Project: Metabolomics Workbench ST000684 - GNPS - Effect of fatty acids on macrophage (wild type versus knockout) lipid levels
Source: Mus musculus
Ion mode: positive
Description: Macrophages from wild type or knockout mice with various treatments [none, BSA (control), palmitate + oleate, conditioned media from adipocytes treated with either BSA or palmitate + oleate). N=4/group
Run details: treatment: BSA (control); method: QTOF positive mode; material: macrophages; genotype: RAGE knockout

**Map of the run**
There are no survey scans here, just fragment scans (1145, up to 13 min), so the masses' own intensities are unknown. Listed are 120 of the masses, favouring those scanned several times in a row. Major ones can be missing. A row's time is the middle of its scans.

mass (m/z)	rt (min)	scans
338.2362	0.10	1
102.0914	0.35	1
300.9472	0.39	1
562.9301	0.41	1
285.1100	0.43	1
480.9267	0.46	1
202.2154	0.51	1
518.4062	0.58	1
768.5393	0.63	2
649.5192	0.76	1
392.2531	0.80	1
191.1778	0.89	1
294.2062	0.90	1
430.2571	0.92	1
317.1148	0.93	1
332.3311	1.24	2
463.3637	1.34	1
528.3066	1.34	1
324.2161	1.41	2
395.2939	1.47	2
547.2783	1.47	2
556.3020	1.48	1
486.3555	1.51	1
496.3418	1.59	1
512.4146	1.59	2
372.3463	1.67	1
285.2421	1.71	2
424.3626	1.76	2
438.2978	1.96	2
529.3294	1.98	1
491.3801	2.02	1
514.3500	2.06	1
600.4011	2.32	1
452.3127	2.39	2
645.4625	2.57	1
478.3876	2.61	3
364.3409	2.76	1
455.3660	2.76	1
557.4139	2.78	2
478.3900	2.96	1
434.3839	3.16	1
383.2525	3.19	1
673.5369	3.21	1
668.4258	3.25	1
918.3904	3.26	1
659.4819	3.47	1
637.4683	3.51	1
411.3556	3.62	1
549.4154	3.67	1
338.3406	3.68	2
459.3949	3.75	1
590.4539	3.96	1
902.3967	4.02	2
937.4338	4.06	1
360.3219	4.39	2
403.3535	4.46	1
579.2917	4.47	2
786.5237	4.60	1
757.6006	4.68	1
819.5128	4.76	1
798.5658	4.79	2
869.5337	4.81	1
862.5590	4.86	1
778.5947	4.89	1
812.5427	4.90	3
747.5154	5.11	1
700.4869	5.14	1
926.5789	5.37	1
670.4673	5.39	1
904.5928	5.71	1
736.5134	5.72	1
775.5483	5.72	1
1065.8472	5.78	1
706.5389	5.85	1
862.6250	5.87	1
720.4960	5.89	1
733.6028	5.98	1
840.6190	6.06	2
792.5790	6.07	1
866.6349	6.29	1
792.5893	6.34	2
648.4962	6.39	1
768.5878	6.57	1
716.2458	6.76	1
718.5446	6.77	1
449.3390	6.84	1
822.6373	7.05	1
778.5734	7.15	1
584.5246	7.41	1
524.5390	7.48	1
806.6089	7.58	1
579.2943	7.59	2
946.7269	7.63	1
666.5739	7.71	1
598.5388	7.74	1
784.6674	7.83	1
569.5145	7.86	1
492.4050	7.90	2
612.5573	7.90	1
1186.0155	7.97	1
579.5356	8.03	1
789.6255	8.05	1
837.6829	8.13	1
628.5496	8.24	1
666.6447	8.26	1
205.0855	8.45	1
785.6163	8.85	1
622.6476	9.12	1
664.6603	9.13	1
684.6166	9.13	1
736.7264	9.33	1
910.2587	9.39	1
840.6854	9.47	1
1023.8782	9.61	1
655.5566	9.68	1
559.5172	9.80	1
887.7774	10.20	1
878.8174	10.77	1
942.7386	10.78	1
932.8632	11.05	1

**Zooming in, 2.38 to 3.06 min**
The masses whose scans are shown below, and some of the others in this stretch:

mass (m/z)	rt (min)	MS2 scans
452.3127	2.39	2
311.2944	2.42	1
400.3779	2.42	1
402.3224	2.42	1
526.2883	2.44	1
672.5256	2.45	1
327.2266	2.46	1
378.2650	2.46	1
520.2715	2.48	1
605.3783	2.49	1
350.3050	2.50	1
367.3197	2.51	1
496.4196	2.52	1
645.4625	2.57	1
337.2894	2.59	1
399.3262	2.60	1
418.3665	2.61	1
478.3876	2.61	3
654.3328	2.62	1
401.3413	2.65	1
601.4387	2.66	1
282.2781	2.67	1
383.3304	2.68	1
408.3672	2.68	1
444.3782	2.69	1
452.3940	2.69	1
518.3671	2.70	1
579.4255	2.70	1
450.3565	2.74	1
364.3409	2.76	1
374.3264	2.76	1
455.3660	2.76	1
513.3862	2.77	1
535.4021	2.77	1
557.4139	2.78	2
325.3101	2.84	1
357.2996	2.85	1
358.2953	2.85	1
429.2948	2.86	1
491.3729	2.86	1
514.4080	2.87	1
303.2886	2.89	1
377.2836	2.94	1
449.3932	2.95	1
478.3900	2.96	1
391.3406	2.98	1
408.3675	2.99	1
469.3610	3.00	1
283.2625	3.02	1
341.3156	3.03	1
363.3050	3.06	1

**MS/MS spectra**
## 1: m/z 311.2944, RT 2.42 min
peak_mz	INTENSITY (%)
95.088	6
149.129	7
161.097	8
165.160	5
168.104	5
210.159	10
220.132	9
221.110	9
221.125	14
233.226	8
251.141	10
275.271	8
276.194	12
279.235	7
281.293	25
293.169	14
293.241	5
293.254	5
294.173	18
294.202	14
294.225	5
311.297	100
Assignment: No formula scored well. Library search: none.

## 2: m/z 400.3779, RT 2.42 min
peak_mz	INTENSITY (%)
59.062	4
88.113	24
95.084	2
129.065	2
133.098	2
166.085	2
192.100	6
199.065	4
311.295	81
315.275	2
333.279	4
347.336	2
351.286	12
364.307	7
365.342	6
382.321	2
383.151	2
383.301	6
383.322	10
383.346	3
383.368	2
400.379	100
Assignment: Ion formula probably C24H50NO3+.
Peak assignments:
m/z 311.295 C20H39O2+ loss of C4H11NO
m/z 365.342 C24H45O2+ loss of H2O + NH3
m/z 400.379 precursor

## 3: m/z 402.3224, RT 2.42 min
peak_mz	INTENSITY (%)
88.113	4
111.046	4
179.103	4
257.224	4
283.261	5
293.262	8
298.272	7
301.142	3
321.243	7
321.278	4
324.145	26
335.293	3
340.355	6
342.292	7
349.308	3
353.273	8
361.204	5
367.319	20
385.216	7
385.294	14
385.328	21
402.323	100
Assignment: Mass differences fit NH3 to 385.294. No formula scored well. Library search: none.

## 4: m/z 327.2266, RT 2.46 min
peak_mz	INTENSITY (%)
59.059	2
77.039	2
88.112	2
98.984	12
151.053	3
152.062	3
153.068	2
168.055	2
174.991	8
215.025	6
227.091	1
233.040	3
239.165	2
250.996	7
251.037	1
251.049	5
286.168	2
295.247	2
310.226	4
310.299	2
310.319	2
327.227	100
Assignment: By mass alone: 88.112 C5H14N+, 77.039 C6H5+. No formula scored well. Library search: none.

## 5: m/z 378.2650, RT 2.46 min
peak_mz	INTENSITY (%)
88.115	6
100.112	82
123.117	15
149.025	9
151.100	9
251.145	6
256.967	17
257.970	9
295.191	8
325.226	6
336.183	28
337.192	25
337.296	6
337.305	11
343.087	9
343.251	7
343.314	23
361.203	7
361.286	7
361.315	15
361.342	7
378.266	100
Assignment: By mass alone: 123.117 C9H15+, 100.112 C6H14N+. No formula scored well. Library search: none.

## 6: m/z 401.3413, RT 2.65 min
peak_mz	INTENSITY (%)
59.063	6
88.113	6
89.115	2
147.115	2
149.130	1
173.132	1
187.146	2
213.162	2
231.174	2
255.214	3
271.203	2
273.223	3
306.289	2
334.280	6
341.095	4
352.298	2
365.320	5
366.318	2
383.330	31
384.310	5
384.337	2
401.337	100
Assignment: Mass differences fit H2O to 383.330, 2 H2O to 365.320. By mass alone: 147.115 C11H15+, 88.113 C5H14N+. No formula scored well. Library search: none.

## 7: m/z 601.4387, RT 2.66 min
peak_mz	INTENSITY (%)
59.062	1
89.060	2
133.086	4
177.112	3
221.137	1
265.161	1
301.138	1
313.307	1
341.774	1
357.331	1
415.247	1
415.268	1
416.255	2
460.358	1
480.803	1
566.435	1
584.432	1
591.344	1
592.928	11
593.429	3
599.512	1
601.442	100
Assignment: By mass alone: 133.086 C6H13O3+, 89.060 C4H9O2+. No formula scored well. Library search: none.

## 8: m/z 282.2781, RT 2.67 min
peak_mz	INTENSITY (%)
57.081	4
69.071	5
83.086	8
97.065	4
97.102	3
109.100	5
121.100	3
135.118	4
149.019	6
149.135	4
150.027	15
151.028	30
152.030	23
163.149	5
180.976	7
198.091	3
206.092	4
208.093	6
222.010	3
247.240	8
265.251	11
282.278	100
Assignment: Ion formula probably C18H36NO+.

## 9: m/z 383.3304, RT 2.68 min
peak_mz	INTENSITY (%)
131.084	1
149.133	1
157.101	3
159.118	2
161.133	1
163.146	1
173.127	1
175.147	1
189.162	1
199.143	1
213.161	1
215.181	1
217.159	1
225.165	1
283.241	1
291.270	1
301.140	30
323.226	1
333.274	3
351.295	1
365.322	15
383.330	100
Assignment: Ion formula C27H43O+; adduct and structure open. A better scan would help confirm this.

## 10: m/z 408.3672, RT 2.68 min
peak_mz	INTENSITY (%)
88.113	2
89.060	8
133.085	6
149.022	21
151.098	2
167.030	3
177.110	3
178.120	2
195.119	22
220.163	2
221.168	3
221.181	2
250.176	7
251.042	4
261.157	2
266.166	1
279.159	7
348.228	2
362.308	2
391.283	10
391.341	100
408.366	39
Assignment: Ion formula probably C22H50NO5+. A better scan would help confirm this.
Candidates for C22H46O5 [M+NH4]+, with the chance of each:
2-[2-[2-(2-tetradecoxyethoxy)ethoxy]ethoxy]ethanol, CCCCCCCCCCCCCCOCCOCCOCCOCCO 32%
none of these 68%
Peak assignments:
m/z 391.341 C22H47O5+ loss of NH3
m/z 408.366 precursor

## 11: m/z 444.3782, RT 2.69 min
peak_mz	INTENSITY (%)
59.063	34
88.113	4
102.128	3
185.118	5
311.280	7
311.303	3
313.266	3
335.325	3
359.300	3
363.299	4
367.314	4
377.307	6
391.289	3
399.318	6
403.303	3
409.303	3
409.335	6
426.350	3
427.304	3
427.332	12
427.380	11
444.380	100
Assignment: Mass differences fit C2H7N to 399.318. By mass alone: 102.128 C6H16N+. No formula scored well. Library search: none.

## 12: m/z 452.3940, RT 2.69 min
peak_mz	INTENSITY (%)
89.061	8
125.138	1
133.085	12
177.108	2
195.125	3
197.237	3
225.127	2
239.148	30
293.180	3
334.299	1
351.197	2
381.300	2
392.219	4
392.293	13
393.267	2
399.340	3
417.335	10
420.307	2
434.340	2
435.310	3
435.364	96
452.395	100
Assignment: [M+NH4]+ of C24H50O6; a weak lead is CCCCCCCCCCCCCCOCCOCCOCCOCCOCCO or something close to it. A better scan would help confirm this.
Peak assignments:
m/z 239.148 C10H23O6+
m/z 435.364 C24H51O6+ loss of NH3
m/z 452.395 precursor

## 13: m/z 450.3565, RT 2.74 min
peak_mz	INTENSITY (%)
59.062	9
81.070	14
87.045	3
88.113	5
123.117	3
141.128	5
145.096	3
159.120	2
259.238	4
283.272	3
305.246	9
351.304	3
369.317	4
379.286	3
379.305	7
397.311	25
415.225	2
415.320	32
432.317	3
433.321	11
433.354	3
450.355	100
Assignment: Ion formula probably C27H48NO4+.
Peak assignments:
m/z 81.070 C6H9+
m/z 123.117 C9H15+
m/z 141.128 C9H17O+
m/z 305.246 C20H33O2+ loss of C7H15NO2
m/z 351.304 C26H39+
m/z 379.305 C23H41NO3+•
m/z 397.311 C27H41O2+ loss of 2 H2O + NH3
m/z 415.320 C27H43O3+ loss of H2O + NH3
m/z 450.355 precursor

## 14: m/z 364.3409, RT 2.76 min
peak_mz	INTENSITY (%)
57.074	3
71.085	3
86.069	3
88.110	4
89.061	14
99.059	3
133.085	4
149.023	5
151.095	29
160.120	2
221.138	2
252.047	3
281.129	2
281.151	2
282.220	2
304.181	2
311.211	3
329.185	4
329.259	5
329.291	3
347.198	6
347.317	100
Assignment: Ion formula C20H46NO4+; adduct and structure open. A better scan would help confirm this.

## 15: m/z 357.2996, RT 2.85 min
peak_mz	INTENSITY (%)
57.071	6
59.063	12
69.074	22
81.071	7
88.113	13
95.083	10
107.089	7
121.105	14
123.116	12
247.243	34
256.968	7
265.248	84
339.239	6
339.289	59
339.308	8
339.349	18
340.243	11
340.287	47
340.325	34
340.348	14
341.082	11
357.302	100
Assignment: Mass differences fit H2O to 339.289. By mass alone: 123.116 C9H15+, 88.113 C5H14N+. No formula scored well. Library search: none.

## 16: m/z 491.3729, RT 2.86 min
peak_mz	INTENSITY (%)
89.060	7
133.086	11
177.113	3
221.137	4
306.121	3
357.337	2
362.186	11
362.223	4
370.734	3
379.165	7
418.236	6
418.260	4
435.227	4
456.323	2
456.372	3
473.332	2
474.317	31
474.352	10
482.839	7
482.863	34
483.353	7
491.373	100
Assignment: By mass alone: 133.086 C6H13O3+, 89.060 C4H9O2+. No formula scored well. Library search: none.

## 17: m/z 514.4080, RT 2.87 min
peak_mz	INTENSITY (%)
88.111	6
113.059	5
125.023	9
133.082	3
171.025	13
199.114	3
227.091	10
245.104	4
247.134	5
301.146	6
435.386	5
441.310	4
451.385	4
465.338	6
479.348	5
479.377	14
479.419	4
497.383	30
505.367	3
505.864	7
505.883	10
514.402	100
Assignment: No formula scored well. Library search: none.

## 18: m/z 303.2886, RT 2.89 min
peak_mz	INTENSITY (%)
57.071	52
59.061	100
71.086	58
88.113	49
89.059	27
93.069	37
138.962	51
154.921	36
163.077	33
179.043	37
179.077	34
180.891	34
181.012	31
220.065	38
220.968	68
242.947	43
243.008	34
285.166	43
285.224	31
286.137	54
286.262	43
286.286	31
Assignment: Mass differences fit NH3 to 286.262. By mass alone: 93.069 C7H9+, 89.059 C4H9O2+, 88.113 C5H14N+, 71.086 C5H11+, 59.061 C2H7N2+. No formula scored well. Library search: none.

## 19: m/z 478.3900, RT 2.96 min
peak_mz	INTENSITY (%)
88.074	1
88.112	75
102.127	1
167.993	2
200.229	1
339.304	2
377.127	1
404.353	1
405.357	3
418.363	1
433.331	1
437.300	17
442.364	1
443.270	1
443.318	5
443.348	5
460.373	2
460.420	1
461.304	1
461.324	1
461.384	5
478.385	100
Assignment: Ion formula probably C29H52NO4+. Class: Steroids and steroid derivatives.
Peak assignments:
m/z 88.112 C5H14N+
m/z 443.348 C29H47O3+ loss of H2O + NH3
m/z 478.385 precursor

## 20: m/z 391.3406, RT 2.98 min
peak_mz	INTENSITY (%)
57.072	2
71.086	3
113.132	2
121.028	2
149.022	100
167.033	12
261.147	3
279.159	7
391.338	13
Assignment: No formula scored well. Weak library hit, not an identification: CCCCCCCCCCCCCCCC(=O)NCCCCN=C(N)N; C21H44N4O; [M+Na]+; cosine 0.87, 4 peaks.

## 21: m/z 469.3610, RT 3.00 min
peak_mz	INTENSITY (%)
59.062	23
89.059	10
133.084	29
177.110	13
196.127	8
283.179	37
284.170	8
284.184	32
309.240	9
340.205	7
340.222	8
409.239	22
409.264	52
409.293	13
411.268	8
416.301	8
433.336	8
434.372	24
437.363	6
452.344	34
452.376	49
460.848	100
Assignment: By mass alone: 89.059 C4H9O2+. No formula scored well. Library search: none.

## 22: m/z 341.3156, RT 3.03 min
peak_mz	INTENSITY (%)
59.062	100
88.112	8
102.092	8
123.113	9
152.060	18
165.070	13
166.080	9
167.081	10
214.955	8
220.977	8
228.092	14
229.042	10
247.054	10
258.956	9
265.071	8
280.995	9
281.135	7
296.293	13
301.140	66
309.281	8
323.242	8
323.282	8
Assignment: Mass differences fit CH3NO to 296.293. By mass alone: 102.092 C5H12NO+, 88.112 C5H14N+. No formula scored well. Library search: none.

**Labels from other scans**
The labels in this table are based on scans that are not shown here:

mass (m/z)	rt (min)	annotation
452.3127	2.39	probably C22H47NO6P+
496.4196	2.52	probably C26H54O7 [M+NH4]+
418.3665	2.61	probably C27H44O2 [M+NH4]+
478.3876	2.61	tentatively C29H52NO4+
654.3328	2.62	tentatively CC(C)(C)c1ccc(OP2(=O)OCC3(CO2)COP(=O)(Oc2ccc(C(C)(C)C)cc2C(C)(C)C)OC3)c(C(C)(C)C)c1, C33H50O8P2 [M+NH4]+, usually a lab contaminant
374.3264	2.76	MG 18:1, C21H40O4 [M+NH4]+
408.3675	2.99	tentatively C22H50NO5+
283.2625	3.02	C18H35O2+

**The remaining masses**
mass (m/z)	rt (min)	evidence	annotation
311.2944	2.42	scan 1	unassigned
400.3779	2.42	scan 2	tentatively C24H50NO3+
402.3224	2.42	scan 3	unassigned
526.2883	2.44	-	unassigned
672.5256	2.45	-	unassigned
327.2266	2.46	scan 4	unassigned
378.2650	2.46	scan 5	unassigned
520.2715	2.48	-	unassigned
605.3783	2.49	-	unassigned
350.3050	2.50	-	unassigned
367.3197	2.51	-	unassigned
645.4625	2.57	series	probably an ethoxylated polymer, one of a series 44.026 Da apart in neutral mass
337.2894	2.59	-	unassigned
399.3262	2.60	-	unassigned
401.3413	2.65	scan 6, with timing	probably [M+H]+ of the molecule that gives 418.3665 (C27H44O2)
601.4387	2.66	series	probably an ethoxylated polymer, one of a series 44.026 Da apart in neutral mass
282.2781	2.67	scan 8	tentatively C18H36NO+
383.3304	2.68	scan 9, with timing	probably [M+H-H2O]+ of the molecule that gives 418.3665 (C27H44O2)
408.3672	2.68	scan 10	tentatively C22H50NO5+
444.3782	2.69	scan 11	unassigned
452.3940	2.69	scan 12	tentatively CCCCCCCCCCCCCCOCCOCCOCCOCCOCCO or an isomer, C24H50O6 [M+NH4]+, usually a lab contaminant
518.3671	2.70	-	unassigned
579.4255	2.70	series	probably an ethoxylated polymer, one of a series 44.026 Da apart in neutral mass
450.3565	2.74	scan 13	tentatively C27H48NO4+
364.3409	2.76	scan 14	probably C20H46NO4+
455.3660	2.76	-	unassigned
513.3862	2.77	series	probably an ethoxylated polymer, one of a series 44.026 Da apart in neutral mass
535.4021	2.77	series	probably an ethoxylated polymer, one of a series 44.026 Da apart in neutral mass
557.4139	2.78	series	probably an ethoxylated polymer, one of a series 44.026 Da apart in neutral mass
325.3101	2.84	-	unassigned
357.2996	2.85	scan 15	unassigned
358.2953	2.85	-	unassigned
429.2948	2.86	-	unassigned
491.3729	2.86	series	probably an ethoxylated polymer, one of a series 44.026 Da apart in neutral mass
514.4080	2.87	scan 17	unassigned
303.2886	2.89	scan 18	unassigned
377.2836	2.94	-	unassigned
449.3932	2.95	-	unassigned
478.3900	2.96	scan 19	tentatively C29H52NO4+
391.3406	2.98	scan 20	unassigned
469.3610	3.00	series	probably an ethoxylated polymer, one of a series 44.026 Da apart in neutral mass
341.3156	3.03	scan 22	unassigned
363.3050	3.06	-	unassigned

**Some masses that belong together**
- At 2.61 min, 3 masses probably come from one molecule, C27H44O2: 418.3665 [M+NH4]+, 401.3413 [M+H]+ and 383.3304 [M+H-H2O]+.